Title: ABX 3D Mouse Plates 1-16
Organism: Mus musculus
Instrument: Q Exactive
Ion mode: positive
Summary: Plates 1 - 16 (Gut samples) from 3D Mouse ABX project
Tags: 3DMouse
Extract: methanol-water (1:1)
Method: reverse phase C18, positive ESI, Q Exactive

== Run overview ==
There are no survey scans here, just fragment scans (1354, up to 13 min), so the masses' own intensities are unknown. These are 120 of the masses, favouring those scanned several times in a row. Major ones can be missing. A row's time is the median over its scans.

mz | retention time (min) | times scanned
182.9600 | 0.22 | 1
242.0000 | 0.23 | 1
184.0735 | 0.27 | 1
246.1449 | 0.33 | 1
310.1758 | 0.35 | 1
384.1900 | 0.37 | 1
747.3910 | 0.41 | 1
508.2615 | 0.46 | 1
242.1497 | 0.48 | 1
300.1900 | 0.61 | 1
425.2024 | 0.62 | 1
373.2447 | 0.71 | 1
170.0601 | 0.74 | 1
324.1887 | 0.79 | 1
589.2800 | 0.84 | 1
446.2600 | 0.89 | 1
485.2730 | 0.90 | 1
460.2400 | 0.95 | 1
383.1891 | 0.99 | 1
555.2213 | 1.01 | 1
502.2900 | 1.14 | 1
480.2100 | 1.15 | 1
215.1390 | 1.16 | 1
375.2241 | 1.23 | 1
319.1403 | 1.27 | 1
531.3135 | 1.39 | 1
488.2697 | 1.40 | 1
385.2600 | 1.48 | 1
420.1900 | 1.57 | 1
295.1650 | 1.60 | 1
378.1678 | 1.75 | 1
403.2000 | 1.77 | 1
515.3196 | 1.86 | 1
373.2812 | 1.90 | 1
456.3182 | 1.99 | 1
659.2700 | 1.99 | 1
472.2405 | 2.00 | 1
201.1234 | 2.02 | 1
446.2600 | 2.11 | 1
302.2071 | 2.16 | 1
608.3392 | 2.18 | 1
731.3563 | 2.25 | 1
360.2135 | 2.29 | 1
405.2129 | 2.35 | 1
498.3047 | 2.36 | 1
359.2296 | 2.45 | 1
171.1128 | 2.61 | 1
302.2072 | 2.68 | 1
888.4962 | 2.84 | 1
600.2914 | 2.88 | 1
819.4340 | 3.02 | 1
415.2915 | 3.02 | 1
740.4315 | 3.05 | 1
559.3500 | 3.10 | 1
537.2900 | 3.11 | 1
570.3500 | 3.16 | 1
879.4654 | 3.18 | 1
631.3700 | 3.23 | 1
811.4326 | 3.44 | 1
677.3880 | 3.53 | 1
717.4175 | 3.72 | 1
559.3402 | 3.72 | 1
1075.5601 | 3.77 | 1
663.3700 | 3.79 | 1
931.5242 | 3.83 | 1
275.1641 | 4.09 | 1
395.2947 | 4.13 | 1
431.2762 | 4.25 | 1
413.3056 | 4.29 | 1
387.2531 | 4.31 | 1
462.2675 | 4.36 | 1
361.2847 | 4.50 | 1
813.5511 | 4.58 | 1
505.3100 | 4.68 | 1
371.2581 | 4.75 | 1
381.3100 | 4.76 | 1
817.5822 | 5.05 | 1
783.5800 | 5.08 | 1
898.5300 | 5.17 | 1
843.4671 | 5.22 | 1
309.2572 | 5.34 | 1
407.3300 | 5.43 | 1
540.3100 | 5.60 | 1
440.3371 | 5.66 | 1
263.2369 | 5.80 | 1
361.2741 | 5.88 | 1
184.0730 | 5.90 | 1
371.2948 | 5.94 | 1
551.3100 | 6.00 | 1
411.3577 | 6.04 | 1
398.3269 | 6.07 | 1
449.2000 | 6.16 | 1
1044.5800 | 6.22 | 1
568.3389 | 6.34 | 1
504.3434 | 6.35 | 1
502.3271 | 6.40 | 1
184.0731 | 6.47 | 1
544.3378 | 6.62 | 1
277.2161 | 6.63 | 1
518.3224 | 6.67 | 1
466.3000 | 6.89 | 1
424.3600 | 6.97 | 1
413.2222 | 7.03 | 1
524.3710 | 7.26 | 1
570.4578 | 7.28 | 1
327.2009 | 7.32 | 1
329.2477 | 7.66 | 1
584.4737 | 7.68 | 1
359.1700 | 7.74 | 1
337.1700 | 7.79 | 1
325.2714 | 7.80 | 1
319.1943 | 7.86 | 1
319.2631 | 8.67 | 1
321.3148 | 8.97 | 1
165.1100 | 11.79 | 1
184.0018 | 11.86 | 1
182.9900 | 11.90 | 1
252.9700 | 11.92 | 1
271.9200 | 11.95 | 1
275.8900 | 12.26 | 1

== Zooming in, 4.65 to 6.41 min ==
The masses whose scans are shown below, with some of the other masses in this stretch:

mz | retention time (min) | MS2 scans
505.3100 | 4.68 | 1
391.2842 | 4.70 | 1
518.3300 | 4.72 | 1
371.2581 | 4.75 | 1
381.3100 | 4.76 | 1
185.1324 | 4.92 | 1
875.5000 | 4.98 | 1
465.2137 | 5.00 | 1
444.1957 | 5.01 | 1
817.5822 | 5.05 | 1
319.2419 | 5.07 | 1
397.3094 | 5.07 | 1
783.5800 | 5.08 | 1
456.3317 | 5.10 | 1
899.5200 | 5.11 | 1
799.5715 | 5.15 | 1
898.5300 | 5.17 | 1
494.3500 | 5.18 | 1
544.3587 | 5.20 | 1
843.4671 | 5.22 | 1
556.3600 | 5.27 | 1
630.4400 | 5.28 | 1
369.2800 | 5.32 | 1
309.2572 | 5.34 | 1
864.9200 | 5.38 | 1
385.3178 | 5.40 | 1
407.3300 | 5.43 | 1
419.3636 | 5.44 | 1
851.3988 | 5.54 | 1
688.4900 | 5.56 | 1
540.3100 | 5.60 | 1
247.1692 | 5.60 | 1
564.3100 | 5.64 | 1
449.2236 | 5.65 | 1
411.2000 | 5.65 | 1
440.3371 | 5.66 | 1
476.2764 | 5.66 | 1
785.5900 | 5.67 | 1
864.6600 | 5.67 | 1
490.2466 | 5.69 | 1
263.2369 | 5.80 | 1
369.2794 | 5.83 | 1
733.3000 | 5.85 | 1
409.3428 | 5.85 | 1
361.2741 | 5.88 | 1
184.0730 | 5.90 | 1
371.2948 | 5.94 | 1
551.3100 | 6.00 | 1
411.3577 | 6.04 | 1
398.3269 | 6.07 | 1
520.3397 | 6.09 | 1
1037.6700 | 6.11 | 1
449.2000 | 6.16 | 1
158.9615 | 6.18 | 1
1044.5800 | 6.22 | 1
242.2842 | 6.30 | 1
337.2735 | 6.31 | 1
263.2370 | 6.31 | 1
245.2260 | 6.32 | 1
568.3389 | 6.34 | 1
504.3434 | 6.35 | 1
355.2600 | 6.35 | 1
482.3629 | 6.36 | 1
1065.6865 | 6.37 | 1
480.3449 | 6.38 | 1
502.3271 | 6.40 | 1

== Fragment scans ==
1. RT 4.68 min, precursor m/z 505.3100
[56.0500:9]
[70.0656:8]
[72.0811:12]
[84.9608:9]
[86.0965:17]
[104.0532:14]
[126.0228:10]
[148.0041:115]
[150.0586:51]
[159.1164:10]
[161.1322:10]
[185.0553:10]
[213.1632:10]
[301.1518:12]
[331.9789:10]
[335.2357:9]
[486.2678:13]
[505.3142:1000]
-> Fragments with one fitting formula: 161.1322 C12H17+, 159.1164 C12H15+, 86.0965 C5H12N+, 72.0811 C4H10N+, 70.0656 C4H8N+, 56.0500 C3H6N+.

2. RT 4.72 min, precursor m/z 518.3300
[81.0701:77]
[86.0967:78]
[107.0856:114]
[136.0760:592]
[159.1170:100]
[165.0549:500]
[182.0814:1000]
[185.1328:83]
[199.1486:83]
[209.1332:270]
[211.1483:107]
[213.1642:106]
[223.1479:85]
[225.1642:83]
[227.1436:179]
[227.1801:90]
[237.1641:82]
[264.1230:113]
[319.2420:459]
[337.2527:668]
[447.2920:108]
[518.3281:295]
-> Tentative composition C33H44NO4+. Likely class: Steroids and steroid derivatives.
Peak assignments:
- 81.0701: C6H9+
- 86.0967: C5H12N+
- 107.0856: C8H11+
- 136.0760: C8H10NO+
- 159.1170: C12H15+
- 165.0549: C9H9O3+
- 182.0814: C9H12NO3+
- 185.1328: C14H17+
- 199.1486: C15H19+
- 209.1332: C16H17+
- 211.1483: C16H19+
- 213.1642: C16H21+
- 223.1479: C17H19+
- 225.1642: C17H21+
- 227.1436: C16H19O+
- 227.1801: C17H23+
- 237.1641: C18H21+
- 264.1230: C14H18NO4+
- 319.2420: C24H31+ (loss of C9H13NO4)
- 337.2527: C24H33O+ (loss of C9H11NO3)
- 518.3281: precursor

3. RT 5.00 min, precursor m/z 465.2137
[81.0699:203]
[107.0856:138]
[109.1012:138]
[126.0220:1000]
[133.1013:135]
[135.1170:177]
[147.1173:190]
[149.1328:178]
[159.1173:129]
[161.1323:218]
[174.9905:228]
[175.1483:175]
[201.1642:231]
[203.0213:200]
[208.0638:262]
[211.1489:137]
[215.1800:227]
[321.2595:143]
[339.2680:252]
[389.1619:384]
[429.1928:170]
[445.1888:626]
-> Candidate ion formulas, none certain: C25H29N4O5+ 0.58. Top candidate: [M+H]+ of C25H28N4O5. Under C25H29N4O5+: fragments: 429.1928 C25H25N4O3+, 389.1619 C22H21N4O3+, 215.1800 C16H23+, 211.1489 C16H19+, 201.1642 C15H21+, 175.1483 C13H19+, 161.1323 C12H17+, 159.1173 C12H15+, 149.1328 C11H17+, 147.1173 C11H15+, 135.1170 C10H15+, 133.1013 C10H13+, 109.1012 C8H13+, 107.0856 C8H11+, 81.0699 C6H9+. Precursor loses 2 H2O to 429.1928.

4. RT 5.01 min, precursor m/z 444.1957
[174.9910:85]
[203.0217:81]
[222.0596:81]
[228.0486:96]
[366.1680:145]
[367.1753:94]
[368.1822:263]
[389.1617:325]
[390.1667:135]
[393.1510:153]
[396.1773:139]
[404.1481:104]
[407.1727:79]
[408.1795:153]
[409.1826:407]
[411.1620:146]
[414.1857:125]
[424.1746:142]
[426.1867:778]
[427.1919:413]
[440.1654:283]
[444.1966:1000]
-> Precursor loses H2O to 426.1867, CH2O to 414.1857.

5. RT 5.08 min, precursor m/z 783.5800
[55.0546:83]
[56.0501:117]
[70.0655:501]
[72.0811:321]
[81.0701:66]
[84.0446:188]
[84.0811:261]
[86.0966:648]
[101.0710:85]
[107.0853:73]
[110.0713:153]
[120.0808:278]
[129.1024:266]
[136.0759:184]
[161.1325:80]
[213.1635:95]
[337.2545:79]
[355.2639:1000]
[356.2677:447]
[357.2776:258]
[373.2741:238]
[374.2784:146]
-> Fragments with one fitting formula: 161.1325 C12H17+, 136.0759 C8H10NO+, 120.0808 C8H10N+, 110.0713 C5H8N3+, 107.0853 C8H11+, 101.0710 C4H9N2O+, 86.0966 C5H12N+, 84.0811 C5H10N+, 84.0446 C4H6NO+, 81.0701 C6H9+, 72.0811 C4H10N+, 70.0655 C4H8N+, 56.0501 C3H6N+, 55.0546 C4H7+.

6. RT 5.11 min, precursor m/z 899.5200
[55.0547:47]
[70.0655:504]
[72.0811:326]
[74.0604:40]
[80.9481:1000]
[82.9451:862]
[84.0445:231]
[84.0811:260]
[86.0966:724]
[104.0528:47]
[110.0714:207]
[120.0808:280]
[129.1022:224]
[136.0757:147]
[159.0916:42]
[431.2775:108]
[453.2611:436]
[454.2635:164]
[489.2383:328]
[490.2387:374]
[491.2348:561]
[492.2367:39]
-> Fragments with one fitting formula: 136.0757 C8H10NO+, 120.0808 C8H10N+, 110.0714 C5H8N3+, 86.0966 C5H12N+, 84.0811 C5H10N+, 84.0445 C4H6NO+, 72.0811 C4H10N+, 70.0655 C4H8N+.

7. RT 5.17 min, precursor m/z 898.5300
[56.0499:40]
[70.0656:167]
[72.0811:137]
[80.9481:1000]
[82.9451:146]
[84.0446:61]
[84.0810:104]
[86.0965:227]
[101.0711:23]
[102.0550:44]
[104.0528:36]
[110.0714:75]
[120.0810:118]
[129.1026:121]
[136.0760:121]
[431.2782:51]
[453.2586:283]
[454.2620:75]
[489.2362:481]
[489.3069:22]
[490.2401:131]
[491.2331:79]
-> Fragments with one fitting formula: 136.0760 C8H10NO+, 120.0810 C8H10N+, 110.0714 C5H8N3+, 86.0965 C5H12N+, 84.0810 C5H10N+, 84.0446 C4H6NO+, 72.0811 C4H10N+, 70.0656 C4H8N+.

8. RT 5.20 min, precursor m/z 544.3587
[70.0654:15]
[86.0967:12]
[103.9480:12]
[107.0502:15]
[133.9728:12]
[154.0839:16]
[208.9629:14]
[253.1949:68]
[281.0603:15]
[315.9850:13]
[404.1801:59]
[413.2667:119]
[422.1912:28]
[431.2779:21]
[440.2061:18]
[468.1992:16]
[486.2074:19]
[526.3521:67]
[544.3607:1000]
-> Tentative composition C30H51NNaO6+. A better scan would help confirm this.
Peak assignments:
- 70.0654: C4H8N+
- 86.0967: C5H12N+
- 107.0502: C7H7O+
- 133.9728: C2NO6+
- 154.0839: C6H13NNaO2+
- 253.1949: C19H25+
- 413.2667: C24H38NaO4+ (loss of C6H13NO2)
- 526.3521: C30H49NNaO5+ (loss of H2O)
- 544.3607: precursor
Structure candidates for C30H51NO6 [M+Na]+, most likely first:
- 0.08 Leucocholic acid, CC(C)CC(NC(=O)CCC(C)C1CCC2C3C(O)CC4CC(O)CCC4(C)C3CC(O)C12C)C(=O)O
- 0.06 Ile-CA, CCC(C)C(NC(=O)CCC(C)C1CCC2C3C(O)CC4CC(O)CCC4(C)C3CC(O)C12C)C(=O)O
- 0.86 not listed

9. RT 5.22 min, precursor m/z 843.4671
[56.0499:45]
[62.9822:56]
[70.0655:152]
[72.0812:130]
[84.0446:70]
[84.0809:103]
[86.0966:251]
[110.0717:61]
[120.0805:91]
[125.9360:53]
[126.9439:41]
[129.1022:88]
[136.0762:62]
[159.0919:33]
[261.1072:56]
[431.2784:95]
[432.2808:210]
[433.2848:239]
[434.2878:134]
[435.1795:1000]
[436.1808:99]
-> Fragments with one fitting formula: 136.0762 C8H10NO+, 120.0805 C8H10N+, 86.0966 C5H12N+, 84.0809 C5H10N+, 84.0446 C4H6NO+, 72.0812 C4H10N+, 70.0655 C4H8N+.

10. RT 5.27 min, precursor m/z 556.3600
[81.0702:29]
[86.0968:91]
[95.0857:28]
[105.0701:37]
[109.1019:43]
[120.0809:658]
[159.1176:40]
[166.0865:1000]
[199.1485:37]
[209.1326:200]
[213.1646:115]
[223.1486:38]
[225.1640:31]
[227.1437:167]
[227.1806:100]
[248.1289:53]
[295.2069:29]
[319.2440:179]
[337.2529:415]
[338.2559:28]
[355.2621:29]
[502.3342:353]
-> [M+H]+ of C33H49NO6; best candidate, uncertain: Phe-CA, CC(CCC(=O)NC(Cc1ccccc1)C(=O)O)C1CCC2C3C(O)CC4CC(O)CCC4(C)C3CC(O)C12C. Likely class: Steroids and steroid derivatives.
Peak assignments:
- 86.0968: C5H12N+
- 109.1019: C8H13+
- 120.0809: C8H10N+
- 166.0865: C9H12NO2+
- 209.1326: C16H17+
- 213.1646: C16H21+
- 227.1437: C16H19O+
- 227.1806: C17H23+
- 248.1289: C14H18NO3+
- 337.2529: C24H33O+
- 502.3342: C33H44NO3+ (loss of 3 H2O)
Structure candidates for C33H49NO6 [M+H]+, most likely first:
- 0.53 Phe-CA, CC(CCC(=O)NC(Cc1ccccc1)C(=O)O)C1CCC2C3C(O)CC4CC(O)CCC4(C)C3CC(O)C12C
- 0.47 not listed

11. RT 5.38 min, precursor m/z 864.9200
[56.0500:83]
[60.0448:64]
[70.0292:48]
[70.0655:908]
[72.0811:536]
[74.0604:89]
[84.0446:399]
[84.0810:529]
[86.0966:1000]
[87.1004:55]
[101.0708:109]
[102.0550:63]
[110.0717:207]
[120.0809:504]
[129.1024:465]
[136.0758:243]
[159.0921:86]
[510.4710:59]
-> Fragments with one fitting formula: 159.0921 C10H11N2+, 136.0758 C8H10NO+, 120.0809 C8H10N+, 102.0550 C4H8NO2+, 101.0708 C4H9N2O+, 86.0966 C5H12N+, 84.0810 C5H10N+, 84.0446 C4H6NO+, 74.0604 C3H8NO+, 72.0811 C4H10N+, 70.0655 C4H8N+, 60.0448 C2H6NO+, 56.0500 C3H6N+.

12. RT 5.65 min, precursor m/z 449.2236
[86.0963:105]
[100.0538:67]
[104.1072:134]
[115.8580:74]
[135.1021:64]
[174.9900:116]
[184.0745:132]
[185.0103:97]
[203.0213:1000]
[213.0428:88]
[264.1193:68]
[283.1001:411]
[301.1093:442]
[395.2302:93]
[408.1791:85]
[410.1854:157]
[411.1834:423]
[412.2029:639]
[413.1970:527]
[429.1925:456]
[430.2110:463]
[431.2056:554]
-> Fragments with one fitting formula: 135.1021 C6H15O3+, 104.1072 C5H14NO+, 86.0963 C5H12N+.

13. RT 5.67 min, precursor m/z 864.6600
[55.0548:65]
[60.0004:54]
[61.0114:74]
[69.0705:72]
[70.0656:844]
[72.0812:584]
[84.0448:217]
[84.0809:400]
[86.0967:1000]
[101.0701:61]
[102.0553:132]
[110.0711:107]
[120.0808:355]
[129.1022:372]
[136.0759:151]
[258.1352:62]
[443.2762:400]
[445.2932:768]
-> Fragments with one fitting formula: 136.0759 C8H10NO+, 120.0808 C8H10N+, 110.0711 C5H8N3+, 102.0553 C4H8NO2+, 86.0967 C5H12N+, 84.0809 C5H10N+, 84.0448 C4H6NO+, 72.0812 C4H10N+, 70.0656 C4H8N+, 69.0705 C5H9+, 55.0548 C4H7+.

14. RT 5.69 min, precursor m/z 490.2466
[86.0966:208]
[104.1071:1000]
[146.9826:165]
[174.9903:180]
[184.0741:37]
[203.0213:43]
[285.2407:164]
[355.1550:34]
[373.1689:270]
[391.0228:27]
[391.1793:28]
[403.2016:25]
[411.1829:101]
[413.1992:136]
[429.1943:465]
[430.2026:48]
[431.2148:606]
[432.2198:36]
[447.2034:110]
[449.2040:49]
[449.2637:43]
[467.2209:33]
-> Fragments with one fitting formula: 104.1071 C5H14NO+, 86.0966 C5H12N+.

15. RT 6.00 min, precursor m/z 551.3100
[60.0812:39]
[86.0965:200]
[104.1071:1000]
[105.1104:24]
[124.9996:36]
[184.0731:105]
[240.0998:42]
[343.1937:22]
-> Fragments with one fitting formula: 104.1071 C5H14NO+, 86.0965 C5H12N+.

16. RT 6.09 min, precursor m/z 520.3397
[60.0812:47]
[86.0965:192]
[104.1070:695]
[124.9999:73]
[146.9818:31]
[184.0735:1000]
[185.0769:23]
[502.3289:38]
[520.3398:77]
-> Likely formula C26H50NO7P ([M+H]+, ion C26H51NO7P+). Likely class: Glycerophospholipids.
Peak assignments:
- 60.0812: C3H10N+
- 86.0965: C5H12N+
- 104.1070: C5H14NO+
- 124.9999: C2H6O4P+
- 184.0735: C5H15NO4P+
- 520.3398: precursor

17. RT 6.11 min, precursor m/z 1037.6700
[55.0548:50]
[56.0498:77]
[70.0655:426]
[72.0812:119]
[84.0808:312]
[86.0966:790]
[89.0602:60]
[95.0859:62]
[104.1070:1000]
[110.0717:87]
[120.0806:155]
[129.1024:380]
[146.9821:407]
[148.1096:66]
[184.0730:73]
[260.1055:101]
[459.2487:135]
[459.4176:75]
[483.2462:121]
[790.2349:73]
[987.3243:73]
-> Fragments with one fitting formula: 120.0806 C8H10N+, 104.1070 C5H14NO+, 95.0859 C7H11+, 89.0602 C4H9O2+, 86.0966 C5H12N+, 84.0808 C5H10N+, 72.0812 C4H10N+, 70.0655 C4H8N+, 56.0498 C3H6N+.

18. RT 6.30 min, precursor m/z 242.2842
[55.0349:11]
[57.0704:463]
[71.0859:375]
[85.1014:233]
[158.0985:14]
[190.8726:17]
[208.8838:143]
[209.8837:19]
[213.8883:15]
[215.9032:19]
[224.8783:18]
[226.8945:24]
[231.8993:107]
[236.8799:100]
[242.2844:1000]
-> The ion is C16H36N+. Likely class: Organonitrogen compounds.
Peak assignments:
- 57.0704: C4H9+ (loss of C12H27N)
- 71.0859: C5H11+ (loss of C11H25N)
- 85.1014: C6H13+ (loss of C10H23N)
- 242.2844: precursor

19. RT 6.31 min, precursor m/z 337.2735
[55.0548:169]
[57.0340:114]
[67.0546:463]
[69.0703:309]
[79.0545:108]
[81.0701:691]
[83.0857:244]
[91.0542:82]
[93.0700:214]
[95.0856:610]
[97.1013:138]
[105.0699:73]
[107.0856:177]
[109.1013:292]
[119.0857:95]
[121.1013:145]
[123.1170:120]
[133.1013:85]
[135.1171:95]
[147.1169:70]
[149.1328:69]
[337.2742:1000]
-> The ion is C21H37O3+.
Peak assignments:
- 55.0548: C4H7+
- 57.0340: C3H5O+
- 67.0546: C5H7+
- 69.0703: C5H9+
- 79.0545: C6H7+
- 81.0701: C6H9+
- 83.0857: C6H11+
- 91.0542: C7H7+
- 93.0700: C7H9+
- 95.0856: C7H11+
- 97.1013: C7H13+
- 105.0699: C8H9+
- 107.0856: C8H11+
- 109.1013: C8H13+
- 119.0857: C9H11+
- 121.1013: C9H13+
- 123.1170: C9H15+
- 133.1013: C10H13+
- 135.1171: C10H15+
- 147.1169: C11H15+ (loss of C10H22O3)
- 149.1328: C11H17+ (loss of C10H20O3)
- 337.2742: precursor

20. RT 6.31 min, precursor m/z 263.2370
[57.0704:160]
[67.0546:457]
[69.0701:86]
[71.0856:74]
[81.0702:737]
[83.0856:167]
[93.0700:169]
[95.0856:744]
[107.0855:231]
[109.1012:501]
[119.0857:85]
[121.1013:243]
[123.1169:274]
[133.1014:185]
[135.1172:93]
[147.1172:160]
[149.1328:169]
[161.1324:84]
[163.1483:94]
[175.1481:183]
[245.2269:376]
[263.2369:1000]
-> The ion is C18H31O+. Likely class: Fatty Acyls.
Peak assignments:
- 57.0704: C4H9+
- 67.0546: C5H7+ (loss of C13H24O)
- 69.0701: C5H9+ (loss of C13H22O)
- 71.0856: C5H11+ (loss of C13H20O)
- 81.0702: C6H9+ (loss of C12H22O)
- 83.0856: C6H11+ (loss of C12H20O)
- 93.0700: C7H9+ (loss of C11H22O)
- 95.0856: C7H11+ (loss of C11H20O)
- 107.0855: C8H11+ (loss of C10H20O)
- 109.1012: C8H13+ (loss of C10H18O)
- 119.0857: C9H11+ (loss of C9H20O)
- 121.1013: C9H13+ (loss of C9H18O)
- 123.1169: C9H15+ (loss of C9H16O)
- 133.1014: C10H13+ (loss of C8H18O)
- 135.1172: C10H15+ (loss of C8H16O)
- 147.1172: C11H15+ (loss of C7H16O)
- 149.1328: C11H17+ (loss of C7H14O)
- 161.1324: C12H17+ (loss of C6H14O)
- 163.1483: C12H19+ (loss of C6H12O)
- 175.1481: C13H19+ (loss of C5H12O)
- 245.2269: C18H29+ (loss of H2O)
- 263.2369: precursor

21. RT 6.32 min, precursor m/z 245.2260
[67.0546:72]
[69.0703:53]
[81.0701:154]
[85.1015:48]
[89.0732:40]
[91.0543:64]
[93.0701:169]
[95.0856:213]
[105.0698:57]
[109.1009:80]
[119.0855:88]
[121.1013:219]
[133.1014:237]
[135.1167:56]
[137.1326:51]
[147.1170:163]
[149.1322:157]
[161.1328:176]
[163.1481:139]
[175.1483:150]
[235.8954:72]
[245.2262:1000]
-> The ion is C18H29+.
Peak assignments:
- 67.0546: C5H7+ (loss of C13H22)
- 69.0703: C5H9+ (loss of C13H20)
- 81.0701: C6H9+ (loss of C12H20)
- 85.1015: C6H13+ (loss of C12H16)
- 91.0543: C7H7+ (loss of C11H22)
- 93.0701: C7H9+ (loss of C11H20)
- 95.0856: C7H11+ (loss of C11H18)
- 105.0698: C8H9+ (loss of C10H20)
- 109.1009: C8H13+ (loss of C10H16)
- 119.0855: C9H11+ (loss of C9H18)
- 121.1013: C9H13+ (loss of C9H16)
- 133.1014: C10H13+ (loss of C8H16)
- 135.1167: C10H15+ (loss of C8H14)
- 137.1326: C10H17+ (loss of C8H12)
- 147.1170: C11H15+ (loss of C7H14)
- 149.1322: C11H17+ (loss of C7H12)
- 161.1328: C12H17+ (loss of C6H12)
- 163.1481: C12H19+ (loss of C6H10)
- 175.1483: C13H19+ (loss of C5H10)
- 245.2262: precursor

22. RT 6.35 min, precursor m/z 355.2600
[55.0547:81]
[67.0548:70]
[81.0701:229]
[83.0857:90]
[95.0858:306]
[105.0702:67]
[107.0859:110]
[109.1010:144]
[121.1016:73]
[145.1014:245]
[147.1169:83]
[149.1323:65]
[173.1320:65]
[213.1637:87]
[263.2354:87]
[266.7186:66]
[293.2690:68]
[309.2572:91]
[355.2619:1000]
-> Fragments with one fitting formula: 173.1320 C13H17+, 149.1323 C11H17+, 147.1169 C11H15+, 145.1014 C11H13+, 121.1016 C9H13+, 109.1010 C8H13+, 107.0859 C8H11+, 105.0702 C8H9+, 95.0858 C7H11+, 83.0857 C6H11+, 81.0701 C6H9+, 67.0548 C5H7+, 55.0547 C4H7+.

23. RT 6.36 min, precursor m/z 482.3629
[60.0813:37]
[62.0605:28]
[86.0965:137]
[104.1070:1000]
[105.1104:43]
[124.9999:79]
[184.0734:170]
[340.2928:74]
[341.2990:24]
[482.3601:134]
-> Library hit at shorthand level: LPC O-16:0 | C24H52NO6P | [M+H]+. (ether lysophosphatidylcholine).
Peak assignments:
- 60.0813: C3H10N+
- 86.0965: C5H12N+
- 104.1070: C5H14NO+
- 124.9999: C2H6O4P+
- 184.0734: C5H15NO4P+
- 482.3601: precursor

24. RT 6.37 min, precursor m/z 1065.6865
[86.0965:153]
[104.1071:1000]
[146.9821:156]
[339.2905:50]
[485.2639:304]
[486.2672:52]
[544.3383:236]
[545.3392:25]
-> The ion is C52H104N2NaO14P2+. Likely class: Glycerophospholipids.
Peak assignments:
- 86.0965: C5H12N+
- 104.1071: C5H14NO+
- 146.9821: C2H5NaO4P+

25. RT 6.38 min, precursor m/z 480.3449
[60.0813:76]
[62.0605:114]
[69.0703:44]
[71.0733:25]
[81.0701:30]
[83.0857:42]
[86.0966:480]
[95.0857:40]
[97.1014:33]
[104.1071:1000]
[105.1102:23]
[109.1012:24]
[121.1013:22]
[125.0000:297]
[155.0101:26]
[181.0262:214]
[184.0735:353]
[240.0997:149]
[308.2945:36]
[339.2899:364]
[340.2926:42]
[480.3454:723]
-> Likely formula C24H50NO6P ([M+H]+, ion C24H51NO6P+). Likely class: Glycerophospholipids.
Peak assignments:
- 60.0813: C3H10N+
- 62.0605: C2H8NO+
- 69.0703: C5H9+
- 83.0857: C6H11+
- 86.0966: C5H12N+
- 104.1071: C5H14NO+
- 125.0000: C2H6O4P+
- 181.0262: C5H10O5P+
- 184.0735: C5H15NO4P+
- 240.0997: C8H19NO5P+
- 339.2899: C21H39O3+
- 480.3454: precursor

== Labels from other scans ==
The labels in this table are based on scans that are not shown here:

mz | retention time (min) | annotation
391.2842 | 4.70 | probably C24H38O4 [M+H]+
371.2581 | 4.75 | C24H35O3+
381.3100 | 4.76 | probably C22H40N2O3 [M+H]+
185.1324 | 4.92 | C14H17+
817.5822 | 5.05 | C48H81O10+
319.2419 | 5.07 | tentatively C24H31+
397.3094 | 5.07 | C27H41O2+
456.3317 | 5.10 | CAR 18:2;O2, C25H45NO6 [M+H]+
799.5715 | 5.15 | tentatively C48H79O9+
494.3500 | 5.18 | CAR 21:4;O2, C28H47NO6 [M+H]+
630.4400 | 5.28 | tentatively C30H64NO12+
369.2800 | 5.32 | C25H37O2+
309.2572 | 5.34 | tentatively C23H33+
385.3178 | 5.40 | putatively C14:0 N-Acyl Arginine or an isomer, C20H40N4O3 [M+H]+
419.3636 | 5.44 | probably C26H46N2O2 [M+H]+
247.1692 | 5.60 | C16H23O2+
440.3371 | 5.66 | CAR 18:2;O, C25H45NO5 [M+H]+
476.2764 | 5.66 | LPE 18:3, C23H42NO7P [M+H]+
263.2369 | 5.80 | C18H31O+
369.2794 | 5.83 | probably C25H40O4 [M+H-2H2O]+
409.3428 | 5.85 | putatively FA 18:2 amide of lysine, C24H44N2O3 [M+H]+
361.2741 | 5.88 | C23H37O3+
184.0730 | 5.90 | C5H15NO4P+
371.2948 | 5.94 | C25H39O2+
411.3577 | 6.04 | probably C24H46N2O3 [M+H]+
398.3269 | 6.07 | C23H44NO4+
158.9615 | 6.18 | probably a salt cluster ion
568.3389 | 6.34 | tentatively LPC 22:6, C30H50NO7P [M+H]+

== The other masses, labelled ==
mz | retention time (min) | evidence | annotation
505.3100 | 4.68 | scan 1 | unlabelled
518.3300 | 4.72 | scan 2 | tentatively C33H44NO4+
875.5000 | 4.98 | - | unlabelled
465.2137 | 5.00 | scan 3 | unlabelled
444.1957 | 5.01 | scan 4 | unlabelled
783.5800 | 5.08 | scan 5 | unlabelled
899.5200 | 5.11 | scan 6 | unlabelled
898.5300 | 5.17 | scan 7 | unlabelled
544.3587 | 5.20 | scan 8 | tentatively C30H51NNaO6+
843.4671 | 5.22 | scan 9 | unlabelled
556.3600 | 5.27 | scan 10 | tentatively Phe-CA, C33H49NO6 [M+H]+
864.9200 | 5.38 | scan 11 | unlabelled
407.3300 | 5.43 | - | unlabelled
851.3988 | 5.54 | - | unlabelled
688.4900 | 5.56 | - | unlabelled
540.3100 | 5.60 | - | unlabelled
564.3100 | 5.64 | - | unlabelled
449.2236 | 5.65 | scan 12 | unlabelled
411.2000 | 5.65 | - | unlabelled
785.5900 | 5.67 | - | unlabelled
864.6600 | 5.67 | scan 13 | unlabelled
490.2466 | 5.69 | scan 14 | unlabelled
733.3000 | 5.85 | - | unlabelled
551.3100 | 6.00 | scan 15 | unlabelled
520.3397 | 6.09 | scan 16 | probably C26H50NO7P [M+H]+
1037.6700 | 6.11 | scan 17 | unlabelled
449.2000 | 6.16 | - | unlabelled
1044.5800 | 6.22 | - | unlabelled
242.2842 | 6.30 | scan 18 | C16H36N+
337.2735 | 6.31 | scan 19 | C21H37O3+
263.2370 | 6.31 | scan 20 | C18H31O+
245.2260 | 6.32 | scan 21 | C18H29+
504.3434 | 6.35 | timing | probably [M+Na]+ of the molecule that gives 482.3629 (putatively LPC O-16:0)
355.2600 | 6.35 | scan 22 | unlabelled
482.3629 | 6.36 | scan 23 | putatively LPC O-16:0, C24H52NO6P [M+H]+
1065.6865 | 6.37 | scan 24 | C52H104N2NaO14P2+
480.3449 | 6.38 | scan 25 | probably C24H50NO6P [M+H]+
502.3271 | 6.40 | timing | probably [M+Na]+ of the molecule that gives 480.3449 (C24H50NO6P)

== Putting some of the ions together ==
- At 6.36 min, 2 masses probably come from one molecule, putatively LPC O-16:0 (C24H52NO6P): 482.3629 [M+H]+ and 504.3434 [M+Na]+.
- At 6.38 min, 2 masses probably come from one molecule, C24H50NO6P: 480.3449 [M+H]+ and 502.3271 [M+Na]+.